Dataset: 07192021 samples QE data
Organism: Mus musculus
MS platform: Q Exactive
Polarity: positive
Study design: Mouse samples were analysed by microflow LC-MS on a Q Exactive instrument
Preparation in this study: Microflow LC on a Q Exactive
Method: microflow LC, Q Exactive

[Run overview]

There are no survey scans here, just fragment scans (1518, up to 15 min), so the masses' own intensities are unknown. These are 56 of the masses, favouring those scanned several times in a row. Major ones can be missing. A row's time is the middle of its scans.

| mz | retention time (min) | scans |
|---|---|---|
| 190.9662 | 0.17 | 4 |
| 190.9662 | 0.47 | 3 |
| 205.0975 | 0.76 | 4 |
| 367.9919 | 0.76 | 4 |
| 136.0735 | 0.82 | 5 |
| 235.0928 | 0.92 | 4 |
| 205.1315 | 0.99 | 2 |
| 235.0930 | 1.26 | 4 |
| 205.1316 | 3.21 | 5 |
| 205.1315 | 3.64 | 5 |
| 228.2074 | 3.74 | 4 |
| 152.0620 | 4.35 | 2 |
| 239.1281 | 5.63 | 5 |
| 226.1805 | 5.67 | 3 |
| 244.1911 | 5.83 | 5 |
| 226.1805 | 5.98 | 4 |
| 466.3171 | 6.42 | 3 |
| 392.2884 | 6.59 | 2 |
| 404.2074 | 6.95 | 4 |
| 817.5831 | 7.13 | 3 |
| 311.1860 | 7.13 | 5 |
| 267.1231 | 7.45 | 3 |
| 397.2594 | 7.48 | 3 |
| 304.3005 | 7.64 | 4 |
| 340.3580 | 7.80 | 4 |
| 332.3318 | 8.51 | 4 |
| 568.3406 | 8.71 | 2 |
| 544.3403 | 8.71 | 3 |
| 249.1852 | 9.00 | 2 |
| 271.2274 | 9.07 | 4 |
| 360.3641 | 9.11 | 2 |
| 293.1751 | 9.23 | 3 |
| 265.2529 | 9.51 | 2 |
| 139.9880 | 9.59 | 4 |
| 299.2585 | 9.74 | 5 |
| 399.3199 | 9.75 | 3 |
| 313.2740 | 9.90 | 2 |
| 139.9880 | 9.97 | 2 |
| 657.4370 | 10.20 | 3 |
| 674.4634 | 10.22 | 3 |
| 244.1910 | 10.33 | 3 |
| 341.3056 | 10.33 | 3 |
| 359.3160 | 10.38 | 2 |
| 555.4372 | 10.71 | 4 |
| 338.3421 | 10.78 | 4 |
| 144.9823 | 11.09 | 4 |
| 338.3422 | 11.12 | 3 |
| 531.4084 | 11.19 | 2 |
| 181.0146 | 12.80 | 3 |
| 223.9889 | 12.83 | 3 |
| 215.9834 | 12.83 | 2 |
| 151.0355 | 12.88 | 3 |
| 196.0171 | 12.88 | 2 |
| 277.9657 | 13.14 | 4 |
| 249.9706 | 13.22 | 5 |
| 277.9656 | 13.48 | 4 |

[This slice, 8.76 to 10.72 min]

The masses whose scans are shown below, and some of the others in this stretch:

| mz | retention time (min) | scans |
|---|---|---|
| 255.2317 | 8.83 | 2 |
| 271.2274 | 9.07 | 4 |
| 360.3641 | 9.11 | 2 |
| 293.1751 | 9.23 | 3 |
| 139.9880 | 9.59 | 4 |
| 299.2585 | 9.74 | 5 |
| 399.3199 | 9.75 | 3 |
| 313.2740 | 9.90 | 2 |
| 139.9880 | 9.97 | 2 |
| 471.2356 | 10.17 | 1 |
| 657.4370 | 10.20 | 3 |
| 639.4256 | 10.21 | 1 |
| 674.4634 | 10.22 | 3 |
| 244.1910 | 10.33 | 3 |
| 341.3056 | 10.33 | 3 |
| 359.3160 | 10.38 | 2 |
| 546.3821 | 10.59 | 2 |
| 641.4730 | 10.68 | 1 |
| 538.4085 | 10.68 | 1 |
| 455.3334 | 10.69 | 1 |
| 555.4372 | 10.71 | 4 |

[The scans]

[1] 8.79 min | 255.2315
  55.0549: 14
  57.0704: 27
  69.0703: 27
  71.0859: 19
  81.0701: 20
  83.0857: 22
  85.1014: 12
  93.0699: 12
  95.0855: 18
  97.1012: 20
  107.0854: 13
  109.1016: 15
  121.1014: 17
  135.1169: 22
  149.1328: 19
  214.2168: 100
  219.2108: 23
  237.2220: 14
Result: Ion formula C16H31O2+; adduct and structure open. Confidence 1.00. Likely class: Fatty Acyls.
Peak formulas, by exact mass:
  55.0549 C4H7+
  57.0704 C4H9+
  69.0703 C5H9+
  71.0859 C5H11+
  81.0701 C6H9+
  83.0857 C6H11+
  85.1014 C6H13+
  93.0699 C7H9+
  95.0855 C7H11+
  97.1012 C7H13+
  107.0854 C8H11+
  109.1016 C8H13+
  121.1014 C9H13+
  135.1169 C10H15+
  219.2108 C16H27+
  237.2220 C16H29O+

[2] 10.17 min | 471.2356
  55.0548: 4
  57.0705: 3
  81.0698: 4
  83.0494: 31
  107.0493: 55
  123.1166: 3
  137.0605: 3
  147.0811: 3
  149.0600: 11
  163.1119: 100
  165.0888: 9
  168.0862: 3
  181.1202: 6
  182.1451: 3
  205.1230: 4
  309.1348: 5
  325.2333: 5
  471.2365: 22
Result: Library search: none. No formula scored well.

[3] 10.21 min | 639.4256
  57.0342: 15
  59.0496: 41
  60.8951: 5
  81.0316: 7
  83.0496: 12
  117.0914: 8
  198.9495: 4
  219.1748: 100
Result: Best ion formula, uncertain: C39H59O7+. Another ion of the same compound would help confirm this. Confidence 0.63.
Peak formulas, by exact mass:
  57.0342 C3H5O+
  59.0496 C3H7O+
  83.0496 C5H7O+
  117.0914 C6H13O2+
  219.1748 C15H23O+

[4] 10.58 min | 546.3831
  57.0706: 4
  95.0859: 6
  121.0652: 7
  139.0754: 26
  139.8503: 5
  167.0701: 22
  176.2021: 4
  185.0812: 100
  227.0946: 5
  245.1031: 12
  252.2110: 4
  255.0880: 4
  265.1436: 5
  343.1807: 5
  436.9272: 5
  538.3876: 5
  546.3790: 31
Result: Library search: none. No formula scored well.

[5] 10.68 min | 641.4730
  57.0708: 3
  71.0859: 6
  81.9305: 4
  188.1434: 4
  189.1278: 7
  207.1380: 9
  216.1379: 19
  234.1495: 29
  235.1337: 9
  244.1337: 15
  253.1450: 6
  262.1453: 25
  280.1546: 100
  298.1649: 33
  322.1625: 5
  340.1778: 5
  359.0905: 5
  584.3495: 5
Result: Best ion formula, uncertain: C35H65N2O8+. Confidence 0.67.
Peak formulas, by exact mass:
  71.0859 C5H11+
  188.1434 C13H18N+
  189.1278 C13H17O+
  207.1380 C13H19O2+
  216.1379 C14H18NO+
  234.1495 C14H20NO2+
  235.1337 C14H19O3+
  244.1337 C15H18NO2+
  280.1546 C15H22NO4+
  298.1649 C15H24NO5+

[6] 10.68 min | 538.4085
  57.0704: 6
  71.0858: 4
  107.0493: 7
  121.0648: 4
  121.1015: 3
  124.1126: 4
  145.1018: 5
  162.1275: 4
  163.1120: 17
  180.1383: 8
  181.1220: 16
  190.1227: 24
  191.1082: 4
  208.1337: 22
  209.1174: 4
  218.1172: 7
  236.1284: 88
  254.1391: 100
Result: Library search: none. Candidate ion formulas, none certain: C29H57NNaO6+, score 0.10.

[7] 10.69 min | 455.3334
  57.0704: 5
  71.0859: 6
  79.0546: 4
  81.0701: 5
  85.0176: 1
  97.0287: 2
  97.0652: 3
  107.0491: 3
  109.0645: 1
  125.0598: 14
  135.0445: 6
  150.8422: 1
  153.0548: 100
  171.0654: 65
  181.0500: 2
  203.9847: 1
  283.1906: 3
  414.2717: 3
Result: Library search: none. No formula scored well.

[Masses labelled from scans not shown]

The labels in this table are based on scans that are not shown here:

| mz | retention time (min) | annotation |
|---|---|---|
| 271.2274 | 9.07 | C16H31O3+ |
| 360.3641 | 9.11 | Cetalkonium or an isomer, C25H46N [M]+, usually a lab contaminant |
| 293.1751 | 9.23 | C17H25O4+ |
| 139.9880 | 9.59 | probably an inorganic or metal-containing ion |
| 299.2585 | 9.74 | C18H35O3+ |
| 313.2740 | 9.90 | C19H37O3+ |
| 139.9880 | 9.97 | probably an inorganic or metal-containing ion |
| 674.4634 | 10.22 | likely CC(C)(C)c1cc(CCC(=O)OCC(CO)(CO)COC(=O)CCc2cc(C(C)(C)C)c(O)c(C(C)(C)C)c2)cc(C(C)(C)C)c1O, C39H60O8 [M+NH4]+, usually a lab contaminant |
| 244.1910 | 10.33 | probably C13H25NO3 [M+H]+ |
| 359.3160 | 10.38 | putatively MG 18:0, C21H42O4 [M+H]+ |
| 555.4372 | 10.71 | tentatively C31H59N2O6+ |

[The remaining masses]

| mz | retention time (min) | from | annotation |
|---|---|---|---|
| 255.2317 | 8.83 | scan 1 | C16H31O2+ |
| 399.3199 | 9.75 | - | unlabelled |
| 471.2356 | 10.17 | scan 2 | unlabelled |
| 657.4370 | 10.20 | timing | probably [M+H]+ of the molecule that gives 674.4634 (C39H60O8), usually a lab contaminant |
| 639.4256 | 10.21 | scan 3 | tentatively C39H59O7+ |
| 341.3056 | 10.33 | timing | probably [M+H-H2O]+ of the molecule that gives 359.3160 (putatively MG 18:0) |
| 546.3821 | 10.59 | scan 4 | unlabelled |
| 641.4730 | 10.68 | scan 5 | tentatively C35H65N2O8+ |
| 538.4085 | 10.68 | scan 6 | unlabelled |
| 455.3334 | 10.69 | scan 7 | unlabelled |

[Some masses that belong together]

- At 10.22 min, 2 masses probably come from one molecule, likely CC(C)(C)c1cc(CCC(=O)OCC(CO)(CO)COC(=O)CCc2cc(C(C)(C)C)c(O)c(C(C)(C)C)c2)cc(C(C)(C)C)c1O (C39H60O8), usually a lab contaminant: 674.4634 [M+NH4]+ and 657.4370 [M+H]+.
- At 10.38 min, 2 masses probably come from one molecule, putatively MG 18:0 (C21H42O4): 359.3160 [M+H]+ and 341.3056 [M+H-H2O]+.